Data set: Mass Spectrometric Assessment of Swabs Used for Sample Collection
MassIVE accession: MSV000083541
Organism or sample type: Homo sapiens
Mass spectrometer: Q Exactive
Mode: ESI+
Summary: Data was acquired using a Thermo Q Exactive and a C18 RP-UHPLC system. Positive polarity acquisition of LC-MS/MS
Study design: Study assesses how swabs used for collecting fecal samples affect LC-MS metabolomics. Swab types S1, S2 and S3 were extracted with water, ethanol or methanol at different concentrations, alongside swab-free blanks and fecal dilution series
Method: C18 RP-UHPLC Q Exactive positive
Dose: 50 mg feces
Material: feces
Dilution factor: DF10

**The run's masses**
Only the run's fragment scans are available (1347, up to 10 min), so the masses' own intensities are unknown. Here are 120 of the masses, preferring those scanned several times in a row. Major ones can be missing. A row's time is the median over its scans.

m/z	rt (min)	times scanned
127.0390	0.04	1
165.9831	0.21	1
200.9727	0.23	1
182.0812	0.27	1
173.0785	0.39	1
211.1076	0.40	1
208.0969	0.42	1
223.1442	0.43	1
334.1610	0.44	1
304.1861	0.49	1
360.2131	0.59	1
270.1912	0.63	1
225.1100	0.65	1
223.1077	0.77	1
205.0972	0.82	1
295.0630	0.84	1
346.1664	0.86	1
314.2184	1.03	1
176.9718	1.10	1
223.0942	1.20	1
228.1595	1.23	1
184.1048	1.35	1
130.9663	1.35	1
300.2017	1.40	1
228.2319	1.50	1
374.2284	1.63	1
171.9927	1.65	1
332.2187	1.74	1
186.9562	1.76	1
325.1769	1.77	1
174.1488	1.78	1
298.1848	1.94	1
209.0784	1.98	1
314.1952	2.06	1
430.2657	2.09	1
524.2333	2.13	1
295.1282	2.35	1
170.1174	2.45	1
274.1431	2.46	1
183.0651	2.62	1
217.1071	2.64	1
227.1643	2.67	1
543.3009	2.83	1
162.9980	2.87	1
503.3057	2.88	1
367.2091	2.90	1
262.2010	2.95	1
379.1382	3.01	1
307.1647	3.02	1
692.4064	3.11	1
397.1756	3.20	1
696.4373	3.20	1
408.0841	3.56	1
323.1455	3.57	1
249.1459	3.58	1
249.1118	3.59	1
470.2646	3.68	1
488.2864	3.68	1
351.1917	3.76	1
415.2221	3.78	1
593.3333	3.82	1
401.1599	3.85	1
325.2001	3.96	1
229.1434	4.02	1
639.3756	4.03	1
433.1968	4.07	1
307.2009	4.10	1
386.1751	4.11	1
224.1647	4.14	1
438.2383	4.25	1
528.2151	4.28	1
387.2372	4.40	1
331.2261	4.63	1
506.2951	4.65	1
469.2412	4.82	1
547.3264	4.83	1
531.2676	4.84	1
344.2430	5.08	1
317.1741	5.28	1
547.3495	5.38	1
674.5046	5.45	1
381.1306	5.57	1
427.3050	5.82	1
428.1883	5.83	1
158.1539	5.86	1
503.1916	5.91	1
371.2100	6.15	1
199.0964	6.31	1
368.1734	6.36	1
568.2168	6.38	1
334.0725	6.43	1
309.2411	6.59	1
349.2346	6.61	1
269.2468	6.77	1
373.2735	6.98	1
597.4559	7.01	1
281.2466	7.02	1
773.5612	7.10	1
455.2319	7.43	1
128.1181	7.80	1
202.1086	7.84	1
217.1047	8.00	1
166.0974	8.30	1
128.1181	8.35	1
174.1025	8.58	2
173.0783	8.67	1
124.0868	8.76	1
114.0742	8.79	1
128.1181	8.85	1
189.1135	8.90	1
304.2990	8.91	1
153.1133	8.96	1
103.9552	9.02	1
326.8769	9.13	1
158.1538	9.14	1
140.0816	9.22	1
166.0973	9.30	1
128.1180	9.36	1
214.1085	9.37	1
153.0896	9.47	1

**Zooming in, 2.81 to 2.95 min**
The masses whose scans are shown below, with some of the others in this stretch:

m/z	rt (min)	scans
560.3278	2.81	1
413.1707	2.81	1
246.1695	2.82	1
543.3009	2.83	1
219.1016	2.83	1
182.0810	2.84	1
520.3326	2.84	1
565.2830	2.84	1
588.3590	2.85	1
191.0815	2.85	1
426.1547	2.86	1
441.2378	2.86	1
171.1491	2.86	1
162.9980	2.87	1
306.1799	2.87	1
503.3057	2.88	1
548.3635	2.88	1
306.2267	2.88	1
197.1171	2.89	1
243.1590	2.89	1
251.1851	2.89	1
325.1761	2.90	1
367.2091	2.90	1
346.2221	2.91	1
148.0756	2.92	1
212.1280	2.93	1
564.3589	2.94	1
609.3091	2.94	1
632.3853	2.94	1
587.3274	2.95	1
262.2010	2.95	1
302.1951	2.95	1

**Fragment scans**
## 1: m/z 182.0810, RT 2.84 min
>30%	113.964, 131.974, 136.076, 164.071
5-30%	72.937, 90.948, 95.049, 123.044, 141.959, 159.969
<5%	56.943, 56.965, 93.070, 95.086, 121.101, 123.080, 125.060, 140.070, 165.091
Tentative composition C9H12NO3+. Some main peaks are unassigned, so the spectrum may be mixed.

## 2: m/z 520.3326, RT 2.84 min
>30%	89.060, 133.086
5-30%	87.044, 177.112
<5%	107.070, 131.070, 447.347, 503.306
Neutral formula C22H46O12 ([M+NH4]+); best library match undecaethylene glycol, SMILES OCCOCCOCCOCCOCCOCCOCCOCCOCCOCCOCCO.
Assigned peaks: 503.306: C22H47O12+ loss of NH3 | 177.112: C8H17O4+ (piece *CCOCCOCCOCCO) | 133.086: C6H13O3+ (piece *CCOCCOCCO) | 131.070: C6H11O3+ | 89.060: C4H9O2+ (piece *CCOCCO) | 87.044: C4H7O2+

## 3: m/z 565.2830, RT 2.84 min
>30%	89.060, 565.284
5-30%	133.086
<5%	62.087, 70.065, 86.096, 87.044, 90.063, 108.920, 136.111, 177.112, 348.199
Ion C24H46NaO13+, likely [M+Na]+ of C24H46O13; structure open. This ion alone may not settle the call. Estimated probability 0.91.
Assigned peaks: 565.284: precursor | 177.112: C8H17O4+ | 133.086: C6H13O3+ | 89.060: C4H9O2+ | 87.044: C4H7O2+

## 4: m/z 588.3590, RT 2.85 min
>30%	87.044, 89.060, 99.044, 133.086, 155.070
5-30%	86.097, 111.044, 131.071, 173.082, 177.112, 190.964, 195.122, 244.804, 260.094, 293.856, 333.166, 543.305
Ion C26H54NO13+, likely [M+NH4]+ of C26H50O13; structure open. Estimated probability 0.83.
Assigned peaks: 195.122: C8H19O5+ | 177.112: C8H17O4+ | 173.082: C8H13O4+ | 155.070: C8H11O3+ | 133.086: C6H13O3+ | 131.071: C6H11O3+ | 111.044: C6H7O2+ | 99.044: C5H7O2+ | 89.060: C4H9O2+ | 87.044: C4H7O2+

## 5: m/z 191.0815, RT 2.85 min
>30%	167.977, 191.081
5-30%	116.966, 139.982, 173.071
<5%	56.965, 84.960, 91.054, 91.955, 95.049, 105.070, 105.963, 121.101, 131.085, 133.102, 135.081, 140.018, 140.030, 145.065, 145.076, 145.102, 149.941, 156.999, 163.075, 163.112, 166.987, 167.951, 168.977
Likely inorganic or metal-containing ion. Estimated probability 0.80.

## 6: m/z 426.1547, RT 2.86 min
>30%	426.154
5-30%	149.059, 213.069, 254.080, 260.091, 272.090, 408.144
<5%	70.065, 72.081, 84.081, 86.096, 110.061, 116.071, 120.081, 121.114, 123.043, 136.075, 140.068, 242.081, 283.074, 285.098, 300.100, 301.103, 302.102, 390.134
Tentative composition C23H24NO7+. Estimated probability 0.82.
Assigned peaks: 426.154: precursor | 408.144: C23H22NO6+ loss of H2O | 390.134: C23H20NO5+ loss of 2 H2O | 302.102: C16H16NO5+ loss of C7H8O2 | 300.100: C17H16O5+• | 285.098: C13H17O7+ loss of C10H7N | 283.074: C20H11O2+ | 272.090: C15H14NO4+ loss of C8H10O3 | 260.091: C14H14NO4+ loss of C9H10O3 | 254.080: C15H12NO3+ loss of C8H12O4 | 242.081: C14H12NO3+ loss of C9H12O4 | 213.069: C17H9+ | 149.059: C9H9O2+ | 136.075: C8H10NO+ | 123.043: C7H7O2+ | 120.081: C8H10N+ | 116.071: C5H10NO2+ | 110.061: C6H8NO+ | 86.096: C5H12N+ | 84.081: C5H10N+ | 72.081: C4H10N+ | 70.065: C4H8N+

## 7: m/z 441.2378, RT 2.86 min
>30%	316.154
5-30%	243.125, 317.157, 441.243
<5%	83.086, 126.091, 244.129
Formula candidates: C25H33N2O5+ 0.64. Top candidate: [M+H]+ of C25H32N2O5. Assuming C25H33N2O5+: fragments: 316.154 C18H22NO4+, 126.091 C7H12NO+.

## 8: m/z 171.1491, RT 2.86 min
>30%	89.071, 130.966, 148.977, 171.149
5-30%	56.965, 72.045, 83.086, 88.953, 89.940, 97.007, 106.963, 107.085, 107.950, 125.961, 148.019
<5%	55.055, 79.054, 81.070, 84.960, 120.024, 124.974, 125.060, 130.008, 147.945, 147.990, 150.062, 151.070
Tentative composition C9H19N2O+. Some main peaks are unassigned, so the spectrum may be mixed.

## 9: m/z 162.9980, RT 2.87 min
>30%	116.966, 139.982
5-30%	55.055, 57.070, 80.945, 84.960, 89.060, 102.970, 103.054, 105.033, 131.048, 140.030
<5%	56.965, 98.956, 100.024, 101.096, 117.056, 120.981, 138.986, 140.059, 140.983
Likely inorganic or metal-containing ion. Estimated probability 0.80.

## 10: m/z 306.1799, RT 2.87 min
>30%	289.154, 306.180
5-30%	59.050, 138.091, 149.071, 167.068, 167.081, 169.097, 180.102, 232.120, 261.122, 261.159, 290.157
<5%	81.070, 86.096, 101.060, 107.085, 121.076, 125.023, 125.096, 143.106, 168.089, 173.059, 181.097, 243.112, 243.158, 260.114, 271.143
Tentative composition C16H24N3O3+. Estimated probability 0.86.
Assigned peaks: 306.180: precursor | 289.154: C16H21N2O3+ loss of NH3 | 271.143: C16H19N2O2+ loss of H2O + NH3 | 261.159: C15H21N2O2+ loss of CH3NO | 261.122: C14H17N2O3+ loss of C2H7N | 260.114: C14H16N2O3+• | 243.112: C14H15N2O2+ | 232.120: C13H16N2O2+• | 181.097: C9H13N2O2+ loss of C7H11NO | 180.102: C10H14NO2+ loss of C6H10N2O | 173.059: C11H9O2+ loss of C5H15N3O | 169.097: C8H13N2O2+ loss of C8H11NO | 167.081: C8H11N2O2+ loss of C8H13NO | 167.068: C7H9N3O2+• | 149.071: C8H9N2O+ loss of C8H15NO2 | 143.106: C8H15O2+ loss of C8H9N3O | 138.091: C8H12NO+ loss of C8H12N2O2 | 125.096: C8H13O+ loss of C8H11N3O2 | 125.023: C6H5O3+ loss of C10H19N3 | 121.076: C7H9N2+ loss of C9H15NO3 | 107.085: C8H11+ loss of C8H13N3O3 | 101.060: C5H9O2+ | 86.096: C5H12N+ | 81.070: C6H9+ | 59.050: C3H7O+

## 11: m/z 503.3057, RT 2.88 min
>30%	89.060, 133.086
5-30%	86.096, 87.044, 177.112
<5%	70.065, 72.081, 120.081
Elutes with scan 2, and the two masses fit one molecule, C22H46O12, as [M+NH4]+ there and [M+H]+ here. Tentatively undecaethylene glycol, OCCOCCOCCOCCOCCOCCOCCOCCOCCOCCOCCO (C22H46O12, [M+H]+). Estimated probability 0.56.
Assigned peaks: 177.112: C8H17O4+ | 133.086: C6H13O3+ | 89.060: C4H9O2+ | 87.044: C4H7O2+
Ranked candidates for C22H46O12 [M+H]+: undecaethylene glycol, OCCOCCOCCOCCOCCOCCOCCOCCOCCOCCOCCO, p=0.56 | something else, p=0.44

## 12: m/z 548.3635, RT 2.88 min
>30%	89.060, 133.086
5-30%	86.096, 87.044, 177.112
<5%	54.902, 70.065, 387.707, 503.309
Ion C24H54NO12+, likely [M+NH4]+ of C24H50O12; structure open. Estimated probability 0.93. Likely class: Organooxygen compounds.
Assigned peaks: 177.112: C8H17O4+ | 133.086: C6H13O3+ | 89.060: C4H9O2+ | 87.044: C4H7O2+
Ranked candidates for C24H50O12 [M+NH4]+: CCOCCOCCOCCOCCOCCOCCOCCOCCOCCOCCOCCO (in silico), p=0.13 | something else, p=0.87

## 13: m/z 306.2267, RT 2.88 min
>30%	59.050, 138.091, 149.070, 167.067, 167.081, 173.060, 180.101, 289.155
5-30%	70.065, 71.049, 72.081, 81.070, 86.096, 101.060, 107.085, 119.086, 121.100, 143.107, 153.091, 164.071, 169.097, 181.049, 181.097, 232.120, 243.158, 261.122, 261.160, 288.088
By mass alone: 119.086 C9H11+, 107.085 C8H11+, 86.096 C5H12N+, 81.070 C6H9+, 72.081 C4H10N+, 71.049 C4H7O+, 70.065 C4H8N+, 59.050 C3H7O+.

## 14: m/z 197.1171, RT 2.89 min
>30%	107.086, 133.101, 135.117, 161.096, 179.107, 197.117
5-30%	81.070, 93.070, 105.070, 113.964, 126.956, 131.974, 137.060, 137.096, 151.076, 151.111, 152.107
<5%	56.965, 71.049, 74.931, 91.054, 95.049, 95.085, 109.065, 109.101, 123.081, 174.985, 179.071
C11H16O3, [M+H]+: Loliolide or an isomer (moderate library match). CC1(C)CC(O)CC2(C)OC(=O)C=C12.
Assigned peaks: 197.117: precursor | 179.107: C11H15O2+ loss of H2O | 161.096: C11H13O+ loss of 2 H2O | 151.111: C10H15O+ loss of CH2O2 | 151.076: C9H11O2+ loss of C2H6O | 137.096: C9H13O+ loss of C2H4O2 | 137.060: C8H9O2+ loss of C3H8O | 135.117: C10H15+ loss of CH2O3 | 133.101: C10H13+ loss of CH2O2 + H2O | 123.081: C8H11O+ loss of C3H6O2 | 109.101: C8H13+ loss of C3H4O3 | 109.065: C7H9O+ loss of C4H8O2 | 107.086: C8H11+ loss of C3H6O3 | 105.070: C8H9+ loss of C3H8O3 | 95.085: C7H11+ loss of C4H6O3 | 95.049: C6H7O+ loss of C5H10O2 | 93.070: C7H9+ loss of C4H8O3 | 91.054: C7H7+ loss of C4H10O3 | 81.070: C6H9+ loss of C5H8O3

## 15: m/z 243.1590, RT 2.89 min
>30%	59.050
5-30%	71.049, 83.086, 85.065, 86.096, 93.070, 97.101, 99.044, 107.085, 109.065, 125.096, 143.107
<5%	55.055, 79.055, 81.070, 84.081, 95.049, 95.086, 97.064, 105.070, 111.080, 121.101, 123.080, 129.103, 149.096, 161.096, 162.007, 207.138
Composition C13H23O4+; not identified further. Estimated probability 0.96.
Assigned peaks: 143.107: C8H15O2+ loss of C5H8O2 | 125.096: C8H13O+ loss of C5H10O3 | 109.065: C7H9O+ loss of C6H14O3 | 107.085: C8H11+ loss of C5H12O4 | 99.044: C5H7O2+ loss of C8H16O2 | 97.101: C7H13+ loss of C6H10O4 | 93.070: C7H9+ loss of C6H14O4 | 85.065: C5H9O+ loss of C8H14O3 | 83.086: C6H11+ loss of C7H12O4 | 71.049: C4H7O+ loss of C9H16O3 | 59.050: C3H7O+ loss of C10H16O3

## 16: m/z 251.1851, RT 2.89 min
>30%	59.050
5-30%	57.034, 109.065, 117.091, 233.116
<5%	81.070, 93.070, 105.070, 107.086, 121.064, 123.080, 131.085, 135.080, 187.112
Ion C12H27O5+, likely [M+H]+ of C12H26O5; structure open. Estimated probability 0.97. Likely class: Organooxygen compounds.
Assigned peaks: 117.091: C6H13O2+ loss of C6H14O3 | 109.065: C7H9O+ | 59.050: C3H7O+ loss of C9H20O4 | 57.034: C3H5O+
Ranked candidates for C12H26O5 [M+H]+: Tetrapropylene glycol, CC(O)COC(C)COC(C)COC(C)CO, p=0.48 | CC(O)COCC(C)OC(C)COCC(C)O, p=0.05 | 1-[2-[2-(2-hydroxypropoxy)propoxy]propoxy]propan-2-ol, CC(O)COCC(C)OCC(C)OCC(C)O, p=0.04 | CC(O)COC(C)COCC(C)OCC(C)O, p=0.04 | something else, p=0.39

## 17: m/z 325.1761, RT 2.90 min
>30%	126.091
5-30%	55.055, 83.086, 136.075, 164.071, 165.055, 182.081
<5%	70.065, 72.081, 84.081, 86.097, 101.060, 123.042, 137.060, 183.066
Tentative composition C16H25N2O5+. Estimated probability 0.58.
Assigned peaks: 182.081: C9H12NO3+ loss of C7H13NO2 | 165.055: C9H9O3+ loss of C7H16N2O2 | 164.071: C9H10NO2+ loss of C7H15NO3 | 136.075: C8H10NO+ loss of C8H15NO4 | 126.091: C7H12NO+ loss of C9H13NO4 | 83.086: C6H11+ | 55.055: C4H7+

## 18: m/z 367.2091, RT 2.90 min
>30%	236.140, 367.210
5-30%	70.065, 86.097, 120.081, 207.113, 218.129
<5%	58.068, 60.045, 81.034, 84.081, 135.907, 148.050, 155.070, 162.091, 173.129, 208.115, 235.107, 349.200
By mass alone: 120.081 C8H10N+, 86.097 C5H12N+, 84.081 C5H10N+, 70.065 C4H8N+. Commonly read as 120.081 (phenylalanine immonium), 86.097 (leucine or isoleucine immonium), 70.065 (proline immonium), though other structures fit.

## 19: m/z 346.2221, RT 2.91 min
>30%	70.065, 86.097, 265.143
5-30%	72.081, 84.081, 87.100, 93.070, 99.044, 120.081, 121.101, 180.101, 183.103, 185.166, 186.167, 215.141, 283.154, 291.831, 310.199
Tentative composition C17H32NO6+. This scan alone may not settle the call. Estimated probability 0.68.
Assigned peaks: 283.154: C15H23O5+ | 265.143: C15H21O4+ | 180.101: C10H14NO2+ | 121.101: C9H13+ | 99.044: C5H7O2+ | 93.070: C7H9+

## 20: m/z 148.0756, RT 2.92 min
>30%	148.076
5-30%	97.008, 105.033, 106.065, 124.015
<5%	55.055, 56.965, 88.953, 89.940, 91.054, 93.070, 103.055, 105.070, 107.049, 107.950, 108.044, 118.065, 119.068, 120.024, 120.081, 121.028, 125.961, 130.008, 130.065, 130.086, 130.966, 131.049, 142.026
Composition C9H10NO+; not identified further. Estimated probability 0.99.
Assigned peaks: 148.076: precursor | 131.049: C9H7O+ loss of NH3 | 130.065: C9H8N+ loss of H2O | 120.081: C8H10N+ loss of CO | 118.065: C8H8N+ loss of CH2O | 106.065: C7H8N+ loss of C2H2O | 105.033: C7H5O+ loss of C2H5N | 103.055: C8H7+ loss of CH3NO | 93.070: C7H9+ loss of C2HNO | 91.054: C7H7+ loss of C2H3NO | 55.055: C4H7+ loss of C5H3NO

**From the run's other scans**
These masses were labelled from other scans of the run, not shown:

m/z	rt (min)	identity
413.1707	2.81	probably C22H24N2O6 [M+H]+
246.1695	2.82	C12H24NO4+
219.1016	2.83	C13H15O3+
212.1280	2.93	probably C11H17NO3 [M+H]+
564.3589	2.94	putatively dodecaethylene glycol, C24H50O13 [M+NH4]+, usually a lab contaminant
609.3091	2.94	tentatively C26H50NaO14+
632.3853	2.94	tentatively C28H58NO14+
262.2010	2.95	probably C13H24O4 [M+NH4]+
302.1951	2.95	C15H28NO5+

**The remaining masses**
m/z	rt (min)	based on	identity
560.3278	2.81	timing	probably [M+NH4]+ of the molecule that gives 565.2830 (C24H46O13)
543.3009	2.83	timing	probably [M+H]+ of the molecule that gives 565.2830 (C24H46O13)
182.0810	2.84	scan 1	tentatively C9H12NO3+ (the spectrum may be mixed)
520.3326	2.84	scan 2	putatively undecaethylene glycol, C22H46O12 [M+NH4]+, usually a lab contaminant
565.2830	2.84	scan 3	probably C24H46O13 [M+Na]+
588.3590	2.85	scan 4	probably C26H50O13 [M+NH4]+
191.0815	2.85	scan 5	probably an inorganic or metal-containing ion
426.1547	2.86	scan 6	tentatively C23H24NO7+
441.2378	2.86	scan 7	unknown
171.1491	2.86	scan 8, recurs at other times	tentatively C9H19N2O+ (the spectrum may be mixed) (perhaps background, or a peak's tail)
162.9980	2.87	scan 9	probably an inorganic or metal-containing ion
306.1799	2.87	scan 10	tentatively C16H24N3O3+
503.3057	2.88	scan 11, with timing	probably [M+H]+ of the molecule that gives 520.3326 (putatively undecaethylene glycol), usually a lab contaminant
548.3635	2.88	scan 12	probably C24H50O12 [M+NH4]+, in a PEG-type series, so probably a contaminant
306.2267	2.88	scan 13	unknown
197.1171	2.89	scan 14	tentatively Loliolide or an isomer, C11H16O3 [M+H]+
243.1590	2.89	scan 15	C13H23O4+
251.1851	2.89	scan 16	probably C12H26O5 [M+H]+
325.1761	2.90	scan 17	tentatively C16H25N2O5+
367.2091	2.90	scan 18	unknown
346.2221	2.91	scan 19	tentatively C17H32NO6+
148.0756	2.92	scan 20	C9H10NO+
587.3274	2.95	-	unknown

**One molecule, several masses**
- At 2.84 min, 2 masses probably come from one molecule, putatively undecaethylene glycol (C22H46O12), usually a lab contaminant: 520.3326 [M+NH4]+ and 503.3057 [M+H]+.
- At 2.84 min, 3 masses probably come from one molecule, C24H46O13: 565.2830 [M+Na]+, 543.3009 [M+H]+ and 560.3278 [M+NH4]+.